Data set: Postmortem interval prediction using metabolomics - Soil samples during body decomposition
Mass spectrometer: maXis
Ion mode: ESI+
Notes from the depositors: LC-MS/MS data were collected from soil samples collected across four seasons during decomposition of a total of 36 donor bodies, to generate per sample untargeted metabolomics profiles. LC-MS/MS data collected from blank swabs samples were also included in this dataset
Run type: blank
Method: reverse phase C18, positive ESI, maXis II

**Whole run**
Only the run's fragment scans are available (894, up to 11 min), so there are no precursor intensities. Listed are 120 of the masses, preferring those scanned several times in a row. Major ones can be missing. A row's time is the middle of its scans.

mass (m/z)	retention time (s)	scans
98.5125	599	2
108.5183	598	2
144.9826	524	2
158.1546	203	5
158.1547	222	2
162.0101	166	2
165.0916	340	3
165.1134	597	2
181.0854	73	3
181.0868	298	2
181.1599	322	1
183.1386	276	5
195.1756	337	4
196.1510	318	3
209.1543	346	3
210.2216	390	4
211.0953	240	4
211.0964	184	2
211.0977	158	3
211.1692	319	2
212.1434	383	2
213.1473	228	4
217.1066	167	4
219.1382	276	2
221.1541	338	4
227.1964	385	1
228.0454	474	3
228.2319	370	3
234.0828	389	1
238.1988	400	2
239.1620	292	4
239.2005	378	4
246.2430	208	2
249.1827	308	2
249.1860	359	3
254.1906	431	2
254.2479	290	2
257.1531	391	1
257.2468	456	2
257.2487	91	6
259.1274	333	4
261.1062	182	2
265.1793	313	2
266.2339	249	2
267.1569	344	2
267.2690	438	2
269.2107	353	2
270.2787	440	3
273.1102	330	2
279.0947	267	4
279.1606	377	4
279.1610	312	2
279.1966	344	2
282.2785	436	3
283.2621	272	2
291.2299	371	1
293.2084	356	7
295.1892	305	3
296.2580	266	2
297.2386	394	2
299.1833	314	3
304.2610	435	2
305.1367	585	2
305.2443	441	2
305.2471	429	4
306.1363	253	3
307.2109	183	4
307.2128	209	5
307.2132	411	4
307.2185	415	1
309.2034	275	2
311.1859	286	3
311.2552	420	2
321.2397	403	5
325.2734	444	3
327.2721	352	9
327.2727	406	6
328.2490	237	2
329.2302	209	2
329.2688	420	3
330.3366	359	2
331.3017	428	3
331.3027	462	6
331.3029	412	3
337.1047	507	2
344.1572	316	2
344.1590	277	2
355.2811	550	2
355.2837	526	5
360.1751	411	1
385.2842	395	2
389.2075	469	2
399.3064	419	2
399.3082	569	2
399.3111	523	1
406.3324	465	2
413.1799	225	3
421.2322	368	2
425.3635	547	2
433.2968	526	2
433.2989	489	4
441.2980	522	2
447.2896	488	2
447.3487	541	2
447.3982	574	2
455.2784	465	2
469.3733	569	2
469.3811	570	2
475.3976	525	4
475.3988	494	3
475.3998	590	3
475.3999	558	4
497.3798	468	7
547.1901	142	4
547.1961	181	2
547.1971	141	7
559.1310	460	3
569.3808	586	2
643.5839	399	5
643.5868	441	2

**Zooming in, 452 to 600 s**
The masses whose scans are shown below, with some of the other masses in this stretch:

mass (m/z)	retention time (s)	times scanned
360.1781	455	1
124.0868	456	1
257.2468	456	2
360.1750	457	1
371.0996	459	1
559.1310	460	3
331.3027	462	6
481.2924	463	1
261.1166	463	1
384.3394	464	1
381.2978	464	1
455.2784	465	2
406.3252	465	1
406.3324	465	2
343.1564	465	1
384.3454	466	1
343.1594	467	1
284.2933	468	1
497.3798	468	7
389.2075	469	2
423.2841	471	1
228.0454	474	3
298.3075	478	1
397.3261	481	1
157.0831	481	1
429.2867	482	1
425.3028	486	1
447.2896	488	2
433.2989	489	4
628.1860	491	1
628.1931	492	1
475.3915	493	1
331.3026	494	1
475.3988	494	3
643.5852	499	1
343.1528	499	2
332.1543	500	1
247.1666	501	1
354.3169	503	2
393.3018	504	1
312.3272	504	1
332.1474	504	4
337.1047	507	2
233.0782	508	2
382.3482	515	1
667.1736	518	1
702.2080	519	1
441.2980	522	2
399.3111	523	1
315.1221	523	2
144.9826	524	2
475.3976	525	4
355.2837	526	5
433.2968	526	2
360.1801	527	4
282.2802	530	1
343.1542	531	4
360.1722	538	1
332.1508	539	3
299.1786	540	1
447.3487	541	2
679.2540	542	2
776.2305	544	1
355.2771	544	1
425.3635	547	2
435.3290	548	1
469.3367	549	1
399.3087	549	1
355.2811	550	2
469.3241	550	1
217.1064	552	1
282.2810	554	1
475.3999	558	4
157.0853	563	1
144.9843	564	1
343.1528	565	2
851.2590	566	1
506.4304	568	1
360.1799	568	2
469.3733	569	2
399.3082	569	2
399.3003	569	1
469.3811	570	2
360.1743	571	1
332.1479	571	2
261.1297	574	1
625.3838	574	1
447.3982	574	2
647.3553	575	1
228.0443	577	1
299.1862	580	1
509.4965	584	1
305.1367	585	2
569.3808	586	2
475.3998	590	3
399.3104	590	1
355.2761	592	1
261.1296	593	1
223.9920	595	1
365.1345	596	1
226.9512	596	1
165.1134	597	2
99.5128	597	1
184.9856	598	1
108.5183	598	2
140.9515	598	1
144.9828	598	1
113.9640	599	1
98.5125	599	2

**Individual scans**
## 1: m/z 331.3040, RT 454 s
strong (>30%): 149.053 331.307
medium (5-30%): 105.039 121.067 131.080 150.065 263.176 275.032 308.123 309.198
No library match. No confident formula. Low-mass fragments fit 131.080 C5H11N2O2+.

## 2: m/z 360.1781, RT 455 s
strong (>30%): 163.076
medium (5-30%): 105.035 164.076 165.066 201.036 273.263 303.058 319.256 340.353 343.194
Ion formula C20H26NO5+; adduct and structure open. A better scan would help confirm this.

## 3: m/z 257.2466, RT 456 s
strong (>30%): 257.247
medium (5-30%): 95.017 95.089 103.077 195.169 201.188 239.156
Ion formula probably C16H33O2+.

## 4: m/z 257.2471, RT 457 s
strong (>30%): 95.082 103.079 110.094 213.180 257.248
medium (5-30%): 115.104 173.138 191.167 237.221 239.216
Ion formula probably C16H33O2+. A better scan would help confirm this. Much of the strong signal is not assigned to this ion.

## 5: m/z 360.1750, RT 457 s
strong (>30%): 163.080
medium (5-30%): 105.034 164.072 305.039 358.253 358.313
Ion formula C20H26NO5+; adduct and structure open. A better scan would help confirm this. Much of the strong signal is not assigned to this ion.

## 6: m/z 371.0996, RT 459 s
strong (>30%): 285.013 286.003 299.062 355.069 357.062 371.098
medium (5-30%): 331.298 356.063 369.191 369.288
Reads as siloxane background ion. A better scan would help confirm this.

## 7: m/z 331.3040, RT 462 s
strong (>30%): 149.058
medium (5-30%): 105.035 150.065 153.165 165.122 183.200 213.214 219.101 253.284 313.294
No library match. No confident formula. Neutral losses: H2O to 313.294. Low-mass fragments fit 153.165 C11H21+.

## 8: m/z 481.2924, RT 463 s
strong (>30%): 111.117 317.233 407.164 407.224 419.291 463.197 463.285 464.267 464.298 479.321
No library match. Candidate ion formulas, none certain: C31H37N4O+ 0.27. Neutral losses: NH3 to 464.267, H2O to 463.285. Low-mass fragments fit 111.117 C8H15+.

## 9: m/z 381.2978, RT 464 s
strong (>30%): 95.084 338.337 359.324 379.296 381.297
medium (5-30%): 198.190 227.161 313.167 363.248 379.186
Ion formula C21H42NaO4+; adduct and structure open. Another ion of the same compound would help confirm this. Much of the strong signal is not assigned to this ion.

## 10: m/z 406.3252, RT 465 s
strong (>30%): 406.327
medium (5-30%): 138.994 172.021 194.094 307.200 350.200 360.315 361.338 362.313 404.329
Ion formula probably C23H45NNaO3+. Another ion of the same compound would help confirm this.

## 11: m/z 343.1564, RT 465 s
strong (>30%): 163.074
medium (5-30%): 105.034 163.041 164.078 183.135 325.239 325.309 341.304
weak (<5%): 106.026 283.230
[M+H]+ of C20H22O5; best candidate, uncertain: Di(propylene glycol) dibenzoate, CC(COCC(C)OC(=O)c1ccccc1)OC(=O)c1ccccc1. A better scan would help confirm this.
Structure candidates for C20H22O5 [M+H]+, most likely first: Di(propylene glycol) dibenzoate, CC(COCC(C)OC(=O)c1ccccc1)OC(=O)c1ccccc1: 55%; 2-(2-benzoyloxypropoxy)propyl benzoate, CC(COC(=O)c1ccccc1)OCC(C)OC(=O)c1ccccc1: 9%; 3-(3-benzoyloxypropoxy)propyl benzoate, O=C(OCCCOCCCOC(=O)c1ccccc1)c1ccccc1: 8%; 2-(1-benzoyloxypropan-2-yloxy)propyl benzoate, CC(COC(=O)c1ccccc1)OC(C)COC(=O)c1ccccc1: 7%; something else: 21%

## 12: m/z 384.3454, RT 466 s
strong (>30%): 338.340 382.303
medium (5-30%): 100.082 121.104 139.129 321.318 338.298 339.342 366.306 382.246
Assigned product ions: 338.340 C22H44NO+, 321.318 C22H41O+. Ion formula probably C23H46NO3+. Much of the strong signal is not assigned to this ion.

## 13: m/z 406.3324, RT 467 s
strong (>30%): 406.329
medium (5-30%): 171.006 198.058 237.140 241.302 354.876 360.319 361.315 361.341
Ion formula probably C23H45NNaO3+. Another ion of the same compound would help confirm this.

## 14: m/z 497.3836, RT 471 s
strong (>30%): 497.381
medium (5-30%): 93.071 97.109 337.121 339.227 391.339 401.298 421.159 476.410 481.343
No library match. No confident formula. Low-mass fragments fit 93.071 C7H9+.

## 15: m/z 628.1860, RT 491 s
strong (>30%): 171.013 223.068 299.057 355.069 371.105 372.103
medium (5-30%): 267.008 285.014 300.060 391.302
Ion formula probably C27H34NO16+.

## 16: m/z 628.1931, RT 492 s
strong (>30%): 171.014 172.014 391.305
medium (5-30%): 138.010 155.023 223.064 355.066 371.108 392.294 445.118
Ion formula probably C27H34NO16+. A better scan would help confirm this.

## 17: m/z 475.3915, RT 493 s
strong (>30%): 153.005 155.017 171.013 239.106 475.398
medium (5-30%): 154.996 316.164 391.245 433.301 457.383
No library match. No confident formula. Neutral losses: H2O to 457.383.

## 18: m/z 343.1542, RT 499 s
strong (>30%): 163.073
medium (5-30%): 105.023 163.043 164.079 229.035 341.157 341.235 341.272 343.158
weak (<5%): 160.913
Ion formula C20H23O5+; adduct and structure open. A better scan would help confirm this. Much of the strong signal is not assigned to this ion.

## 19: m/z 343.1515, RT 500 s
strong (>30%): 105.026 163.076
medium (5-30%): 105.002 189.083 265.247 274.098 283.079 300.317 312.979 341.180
[M+H]+ of C20H22O5; best candidate, uncertain: Di(propylene glycol) dibenzoate, CC(COCC(C)OC(=O)c1ccccc1)OC(=O)c1ccccc1. Likely class: Benzene and substituted derivatives. A better scan would help confirm this.
Structure candidates for C20H22O5 [M+H]+, most likely first: Di(propylene glycol) dibenzoate, CC(COCC(C)OC(=O)c1ccccc1)OC(=O)c1ccccc1: 57%; 2-(2-benzoyloxypropoxy)propyl benzoate, CC(COC(=O)c1ccccc1)OCC(C)OC(=O)c1ccccc1: 10%; 3-(3-benzoyloxypropoxy)propyl benzoate, O=C(OCCCOCCCOC(=O)c1ccccc1)c1ccccc1: 9%; 2-(1-benzoyloxypropan-2-yloxy)propyl benzoate, CC(COC(=O)c1ccccc1)OC(C)COC(=O)c1ccccc1: 8%; something else: 16%

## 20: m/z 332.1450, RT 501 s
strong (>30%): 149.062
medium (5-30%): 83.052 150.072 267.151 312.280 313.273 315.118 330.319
Ion formula probably C18H22NO5+. A better scan would help confirm this. Much of the strong signal is not assigned to this ion.

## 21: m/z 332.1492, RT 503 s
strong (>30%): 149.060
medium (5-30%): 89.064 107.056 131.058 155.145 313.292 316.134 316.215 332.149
Ion formula C18H22NO5+; adduct and structure open. A better scan would help confirm this.

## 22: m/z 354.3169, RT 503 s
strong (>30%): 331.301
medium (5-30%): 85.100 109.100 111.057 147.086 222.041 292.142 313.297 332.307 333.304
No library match. No confident formula. Low-mass fragments fit 111.057 C5H7N2O+, 85.100 C6H13+.

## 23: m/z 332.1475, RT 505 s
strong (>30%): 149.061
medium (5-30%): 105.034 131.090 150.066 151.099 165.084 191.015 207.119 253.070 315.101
Diethylene glycol dibenzoate, O=C(OCCOCCOC(=O)c1ccccc1)c1ccccc1; C18H18O5, [M+NH4]+. No standard was run.
Structure candidates for C18H18O5 [M+NH4]+, most likely first: Diethylene glycol dibenzoate, O=C(OCCOCCOC(=O)c1ccccc1)c1ccccc1: 93%; something else: 7%

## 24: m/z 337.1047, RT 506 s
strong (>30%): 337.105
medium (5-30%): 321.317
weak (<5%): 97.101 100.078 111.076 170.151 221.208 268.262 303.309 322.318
Ion formula C18H18NaO5+; adduct and structure open. Another ion of the same compound would help confirm this.

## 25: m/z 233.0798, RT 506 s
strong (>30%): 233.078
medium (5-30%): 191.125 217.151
Ion formula probably C11H14NaO4+. Another ion of the same compound would help confirm this.

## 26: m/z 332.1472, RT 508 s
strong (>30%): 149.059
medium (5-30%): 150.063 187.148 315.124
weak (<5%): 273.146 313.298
Assigned product ions: 315.124 C18H19O5+, 273.146 C17H21O3+, 187.148 C14H19+, 149.059 C9H9O2+. Diethylene glycol dibenzoate, O=C(OCCOCCOC(=O)c1ccccc1)c1ccccc1; C18H18O5, [M+NH4]+. No standard was run.
Structure candidates for C18H18O5 [M+NH4]+, most likely first: Diethylene glycol dibenzoate, O=C(OCCOCCOC(=O)c1ccccc1)c1ccccc1: 94%; something else: 6%

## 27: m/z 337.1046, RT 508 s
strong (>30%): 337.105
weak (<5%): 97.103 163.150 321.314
Ion formula probably C18H18NaO5+. Another ion of the same compound would help confirm this.

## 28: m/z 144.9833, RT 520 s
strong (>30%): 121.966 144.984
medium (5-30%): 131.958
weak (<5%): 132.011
Ion formula probably C5H2N2NaS+.

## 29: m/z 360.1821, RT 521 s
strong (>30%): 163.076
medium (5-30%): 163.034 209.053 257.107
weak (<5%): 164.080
[M+NH4]+ of C20H22O5; best candidate, uncertain: Di(propylene glycol) dibenzoate, CC(COCC(C)OC(=O)c1ccccc1)OC(=O)c1ccccc1. Likely class: Benzene and substituted derivatives. A better scan would help confirm this.
Structure candidates for C20H22O5 [M+NH4]+, most likely first: Di(propylene glycol) dibenzoate, CC(COCC(C)OC(=O)c1ccccc1)OC(=O)c1ccccc1: 56%; 2-(2-benzoyloxypropoxy)propyl benzoate, CC(COC(=O)c1ccccc1)OCC(C)OC(=O)c1ccccc1: 10%; 2-(1-benzoyloxypropan-2-yloxy)propyl benzoate, CC(COC(=O)c1ccccc1)OC(C)COC(=O)c1ccccc1: 5%; 3-(3-benzoyloxypropoxy)propyl benzoate, O=C(OCCCOCCCOC(=O)c1ccccc1)c1ccccc1: 4%; something else: 25%

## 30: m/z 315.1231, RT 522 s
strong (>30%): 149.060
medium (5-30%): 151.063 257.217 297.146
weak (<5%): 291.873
[M+H]+ of C18H18O5; best candidate, uncertain: Diethylene glycol dibenzoate, O=C(OCCOCCOC(=O)c1ccccc1)c1ccccc1. A better scan would help confirm this.
Structure candidates for C18H18O5 [M+H]+, most likely first: Diethylene glycol dibenzoate, O=C(OCCOCCOC(=O)c1ccccc1)c1ccccc1: 63%; something else: 37%

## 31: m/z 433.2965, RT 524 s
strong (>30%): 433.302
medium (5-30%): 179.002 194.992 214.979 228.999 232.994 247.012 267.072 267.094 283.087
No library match. No confident formula.

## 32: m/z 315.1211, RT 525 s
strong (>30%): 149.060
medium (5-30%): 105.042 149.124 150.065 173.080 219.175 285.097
[M+H]+ of C18H18O5; best candidate, uncertain: Diethylene glycol dibenzoate, O=C(OCCOCCOC(=O)c1ccccc1)c1ccccc1. A better scan would help confirm this.
Structure candidates for C18H18O5 [M+H]+, most likely first: Diethylene glycol dibenzoate, O=C(OCCOCCOC(=O)c1ccccc1)c1ccccc1: 53%; something else: 47%

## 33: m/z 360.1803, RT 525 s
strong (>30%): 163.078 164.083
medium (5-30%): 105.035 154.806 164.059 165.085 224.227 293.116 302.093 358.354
Ion formula probably C20H26NO5+. Much of the strong signal is not assigned to this ion.

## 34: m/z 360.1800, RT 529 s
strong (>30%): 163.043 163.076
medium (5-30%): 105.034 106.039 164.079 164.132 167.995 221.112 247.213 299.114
Ion formula C20H26NO5+; adduct and structure open. A better scan would help confirm this.

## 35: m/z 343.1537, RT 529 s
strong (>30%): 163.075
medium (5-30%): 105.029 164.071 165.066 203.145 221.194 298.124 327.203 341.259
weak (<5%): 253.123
[M+H]+ of C20H22O5; probably Di(propylene glycol) dibenzoate, CC(COCC(C)OC(=O)c1ccccc1)OC(=O)c1ccccc1 or a near isomer. Likely class: Benzene and substituted derivatives. A better scan would help confirm this.
Structure candidates for C20H22O5 [M+H]+, most likely first: Di(propylene glycol) dibenzoate, CC(COCC(C)OC(=O)c1ccccc1)OC(=O)c1ccccc1: 31%; 2-(2-benzoyloxypropoxy)propyl benzoate, CC(COC(=O)c1ccccc1)OCC(C)OC(=O)c1ccccc1: 9%; 3-(3-benzoyloxypropoxy)propyl benzoate, O=C(OCCCOCCCOC(=O)c1ccccc1)c1ccccc1: 4%; 2-(1-benzoyloxypropan-2-yloxy)propyl benzoate, CC(COC(=O)c1ccccc1)OC(C)COC(=O)c1ccccc1: 3%; something else: 53%

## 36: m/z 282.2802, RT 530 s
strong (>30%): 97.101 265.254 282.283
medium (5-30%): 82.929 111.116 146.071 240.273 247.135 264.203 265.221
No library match. Candidate ion formulas, none certain: C18H36NO+ 0.60. If right, neutral C18H35NO, [M+H]+. If C18H36NO+: fragments: 265.254 C18H33O+, 111.116 C8H15+, 97.101 C7H13+. Neutral losses: NH3 to 265.254.

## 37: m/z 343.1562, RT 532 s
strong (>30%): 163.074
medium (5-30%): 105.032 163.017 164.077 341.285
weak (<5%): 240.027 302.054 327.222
[M+H]+ of C20H22O5; best candidate, uncertain: Di(propylene glycol) dibenzoate, CC(COCC(C)OC(=O)c1ccccc1)OC(=O)c1ccccc1.
Structure candidates for C20H22O5 [M+H]+, most likely first: Di(propylene glycol) dibenzoate, CC(COCC(C)OC(=O)c1ccccc1)OC(=O)c1ccccc1: 60%; 2-(2-benzoyloxypropoxy)propyl benzoate, CC(COC(=O)c1ccccc1)OCC(C)OC(=O)c1ccccc1: 11%; 3-(3-benzoyloxypropoxy)propyl benzoate, O=C(OCCCOCCCOC(=O)c1ccccc1)c1ccccc1: 10%; 2-(1-benzoyloxypropan-2-yloxy)propyl benzoate, CC(COC(=O)c1ccccc1)OC(C)COC(=O)c1ccccc1: 9%; something else: 10%

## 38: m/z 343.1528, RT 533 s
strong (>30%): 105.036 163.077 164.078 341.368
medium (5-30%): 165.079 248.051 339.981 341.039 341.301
Ion formula C20H23O5+; adduct and structure open. A better scan would help confirm this. Much of the strong signal is not assigned to this ion.

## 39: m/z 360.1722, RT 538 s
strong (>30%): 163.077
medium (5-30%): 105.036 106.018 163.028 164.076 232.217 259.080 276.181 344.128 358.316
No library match. Candidate ion formulas, none certain: C19H26N3O2S+ 0.25.

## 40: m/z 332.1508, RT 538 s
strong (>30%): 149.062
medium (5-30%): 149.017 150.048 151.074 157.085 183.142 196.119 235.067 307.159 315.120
Assigned ions: 315.120 C18H19O5+, 157.085 C8H13O3+, 151.074 C9H11O2+. Ion formula probably C18H22NO5+. Much of the strong signal is not assigned to this ion.

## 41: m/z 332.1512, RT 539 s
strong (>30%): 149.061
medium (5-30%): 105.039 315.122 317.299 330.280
C18H22NO5+; most likely C18H18O5 as [M+NH4]+. No structure assigned. A better scan would help confirm this.
Structure candidates for C18H18O5 [M+NH4]+, most likely first: Diethylene glycol dibenzoate, O=C(OCCOCCOC(=O)c1ccccc1)c1ccccc1: 32%; something else: 68%

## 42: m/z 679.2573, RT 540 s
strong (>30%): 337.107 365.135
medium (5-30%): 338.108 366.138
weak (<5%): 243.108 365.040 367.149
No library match. Candidate ion formulas, none certain: C26H48O18P+ 0.11.

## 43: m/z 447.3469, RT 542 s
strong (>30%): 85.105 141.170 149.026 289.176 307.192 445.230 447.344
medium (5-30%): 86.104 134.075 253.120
Ion formula probably C28H47O4+. Much of the strong signal is not assigned to this ion.

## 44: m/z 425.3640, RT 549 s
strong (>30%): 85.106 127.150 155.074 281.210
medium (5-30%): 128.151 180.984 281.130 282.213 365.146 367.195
Ion formula probably C26H49O4+. Much of the strong signal is not assigned to this ion.

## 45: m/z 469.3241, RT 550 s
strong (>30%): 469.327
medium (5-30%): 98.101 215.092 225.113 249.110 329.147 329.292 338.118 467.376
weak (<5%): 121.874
Ion formula probably C28H46NaO4+. Another ion of the same compound would help confirm this.

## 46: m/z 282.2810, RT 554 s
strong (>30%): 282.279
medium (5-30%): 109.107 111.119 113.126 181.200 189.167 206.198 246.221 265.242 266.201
Ion formula probably C18H36NO+. A better scan would help confirm this.

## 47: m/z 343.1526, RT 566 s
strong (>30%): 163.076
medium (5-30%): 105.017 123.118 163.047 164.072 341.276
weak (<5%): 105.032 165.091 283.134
[M+H]+ of C20H22O5; best candidate, uncertain: Di(propylene glycol) dibenzoate, CC(COCC(C)OC(=O)c1ccccc1)OC(=O)c1ccccc1. Likely class: Benzene and substituted derivatives. A better scan would help confirm this.
Structure candidates for C20H22O5 [M+H]+, most likely first: Di(propylene glycol) dibenzoate, CC(COCC(C)OC(=O)c1ccccc1)OC(=O)c1ccccc1: 56%; 2-(2-benzoyloxypropoxy)propyl benzoate, CC(COC(=O)c1ccccc1)OCC(C)OC(=O)c1ccccc1: 10%; 3-(3-benzoyloxypropoxy)propyl benzoate, O=C(OCCCOCCCOC(=O)c1ccccc1)c1ccccc1: 9%; 2-(1-benzoyloxypropan-2-yloxy)propyl benzoate, CC(COC(=O)c1ccccc1)OC(C)COC(=O)c1ccccc1: 8%; something else: 17%

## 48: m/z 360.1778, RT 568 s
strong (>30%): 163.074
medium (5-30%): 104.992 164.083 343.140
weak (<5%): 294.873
Ion formula probably C20H26NO5+. A better scan would help confirm this.

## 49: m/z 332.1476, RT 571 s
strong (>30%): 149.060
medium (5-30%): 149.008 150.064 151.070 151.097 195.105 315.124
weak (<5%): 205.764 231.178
Tentatively Diethylene glycol dibenzoate, O=C(OCCOCCOC(=O)c1ccccc1)c1ccccc1 or a related isomer (C18H18O5, [M+NH4]+).
Structure candidates for C18H18O5 [M+NH4]+, most likely first: Diethylene glycol dibenzoate, O=C(OCCOCCOC(=O)c1ccccc1)c1ccccc1: 38%; something else: 62%

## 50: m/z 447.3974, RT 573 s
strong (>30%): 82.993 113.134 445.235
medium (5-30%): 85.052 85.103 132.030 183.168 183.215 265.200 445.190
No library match. No confident formula. Low-mass fragments fit 113.134 C8H17+.

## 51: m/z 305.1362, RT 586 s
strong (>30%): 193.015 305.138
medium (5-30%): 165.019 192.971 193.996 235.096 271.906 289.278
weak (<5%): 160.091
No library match. Candidate ion formulas, none certain: C17H21O5+ 0.34.

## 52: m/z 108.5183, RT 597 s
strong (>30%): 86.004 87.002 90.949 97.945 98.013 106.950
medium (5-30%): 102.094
Reads as inorganic or metal-containing ion. A better scan would help confirm this.

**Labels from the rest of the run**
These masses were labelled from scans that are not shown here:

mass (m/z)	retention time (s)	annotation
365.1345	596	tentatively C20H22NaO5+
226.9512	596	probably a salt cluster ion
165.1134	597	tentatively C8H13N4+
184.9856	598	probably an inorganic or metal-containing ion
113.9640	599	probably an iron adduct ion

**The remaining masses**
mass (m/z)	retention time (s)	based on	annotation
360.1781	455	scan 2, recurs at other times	probably C20H26NO5+ (perhaps background, or a peak's tail)
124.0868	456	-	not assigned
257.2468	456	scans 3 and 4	tentatively C16H33O2+
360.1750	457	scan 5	probably C20H26NO5+ (the spectrum may be mixed)
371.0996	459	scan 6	probably a siloxane background ion
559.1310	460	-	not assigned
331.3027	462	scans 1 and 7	not assigned
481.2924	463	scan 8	not assigned
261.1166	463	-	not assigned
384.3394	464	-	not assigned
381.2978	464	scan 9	probably C21H42NaO4+ (the spectrum may be mixed)
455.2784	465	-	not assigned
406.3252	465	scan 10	tentatively C23H45NNaO3+
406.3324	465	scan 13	tentatively C23H45NNaO3+
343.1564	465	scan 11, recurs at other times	tentatively Di(propylene glycol) dibenzoate, C20H22O5 [M+H]+, usually a lab contaminant (perhaps background, or a peak's tail)
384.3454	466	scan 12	tentatively C23H46NO3+ (the spectrum may be mixed)
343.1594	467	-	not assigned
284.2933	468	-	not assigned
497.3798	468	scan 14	not assigned
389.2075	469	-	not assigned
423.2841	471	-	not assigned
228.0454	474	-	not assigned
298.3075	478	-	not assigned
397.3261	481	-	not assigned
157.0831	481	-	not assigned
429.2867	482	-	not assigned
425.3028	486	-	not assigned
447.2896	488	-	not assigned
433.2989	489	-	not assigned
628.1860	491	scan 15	tentatively C27H34NO16+
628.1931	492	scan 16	tentatively C27H34NO16+
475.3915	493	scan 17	not assigned
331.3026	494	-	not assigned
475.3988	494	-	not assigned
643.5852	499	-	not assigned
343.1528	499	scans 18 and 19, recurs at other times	tentatively Di(propylene glycol) dibenzoate, C20H22O5 [M+H]+, usually a lab contaminant (perhaps background, or a peak's tail)
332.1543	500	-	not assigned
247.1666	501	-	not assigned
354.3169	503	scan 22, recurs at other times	not assigned (perhaps background, or a peak's tail)
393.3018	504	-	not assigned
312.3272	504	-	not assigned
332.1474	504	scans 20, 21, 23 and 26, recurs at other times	Diethylene glycol dibenzoate, C18H18O5 [M+NH4]+, usually a lab contaminant (perhaps background, or a peak's tail)
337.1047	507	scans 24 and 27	probably C18H18NaO5+
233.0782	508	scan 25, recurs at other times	tentatively C11H14NaO4+ (perhaps background, or a peak's tail)
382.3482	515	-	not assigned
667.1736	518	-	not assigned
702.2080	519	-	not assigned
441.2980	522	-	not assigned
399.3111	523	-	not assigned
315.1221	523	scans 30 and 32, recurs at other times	tentatively Diethylene glycol dibenzoate, C18H18O5 [M+H]+, usually a lab contaminant (perhaps background, or a peak's tail)
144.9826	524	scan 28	tentatively C5H2N2NaS+
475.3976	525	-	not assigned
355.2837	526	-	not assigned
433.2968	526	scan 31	not assigned
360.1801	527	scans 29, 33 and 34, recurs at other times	tentatively Di(propylene glycol) dibenzoate, C20H22O5 [M+NH4]+, usually a lab contaminant (perhaps background, or a peak's tail)
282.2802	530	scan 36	not assigned
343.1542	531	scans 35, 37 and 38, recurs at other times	likely Di(propylene glycol) dibenzoate or an isomer, C20H22O5 [M+H]+, usually a lab contaminant (perhaps background, or a peak's tail)
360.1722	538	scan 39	not assigned
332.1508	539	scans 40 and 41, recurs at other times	probably C18H18O5 [M+NH4]+ (perhaps background, or a peak's tail)
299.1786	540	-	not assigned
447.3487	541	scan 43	tentatively C28H47O4+ (the spectrum may be mixed)
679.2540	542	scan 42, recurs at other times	not assigned (perhaps background, or a peak's tail)
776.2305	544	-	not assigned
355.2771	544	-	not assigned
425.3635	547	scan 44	tentatively C26H49O4+ (the spectrum may be mixed)
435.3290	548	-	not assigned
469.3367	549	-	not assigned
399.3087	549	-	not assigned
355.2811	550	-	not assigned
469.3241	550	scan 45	tentatively C28H46NaO4+
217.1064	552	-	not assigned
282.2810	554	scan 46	tentatively C18H36NO+
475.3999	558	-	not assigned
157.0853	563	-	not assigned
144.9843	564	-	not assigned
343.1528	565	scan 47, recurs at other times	tentatively Di(propylene glycol) dibenzoate, C20H22O5 [M+H]+, usually a lab contaminant (perhaps background, or a peak's tail)
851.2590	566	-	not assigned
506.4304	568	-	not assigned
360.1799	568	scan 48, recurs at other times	tentatively C20H26NO5+ (perhaps background, or a peak's tail)
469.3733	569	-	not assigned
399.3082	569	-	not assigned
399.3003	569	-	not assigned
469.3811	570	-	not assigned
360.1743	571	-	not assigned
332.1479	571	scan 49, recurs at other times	tentatively Diethylene glycol dibenzoate or an isomer, C18H18O5 [M+NH4]+, usually a lab contaminant (perhaps background, or a peak's tail)
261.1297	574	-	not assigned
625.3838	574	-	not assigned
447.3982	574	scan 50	not assigned
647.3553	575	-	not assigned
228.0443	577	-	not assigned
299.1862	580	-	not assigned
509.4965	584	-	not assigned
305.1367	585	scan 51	not assigned
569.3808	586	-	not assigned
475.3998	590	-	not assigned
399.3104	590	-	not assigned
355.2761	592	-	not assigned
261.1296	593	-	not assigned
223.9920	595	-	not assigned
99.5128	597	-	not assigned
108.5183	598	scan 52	probably an inorganic or metal-containing ion
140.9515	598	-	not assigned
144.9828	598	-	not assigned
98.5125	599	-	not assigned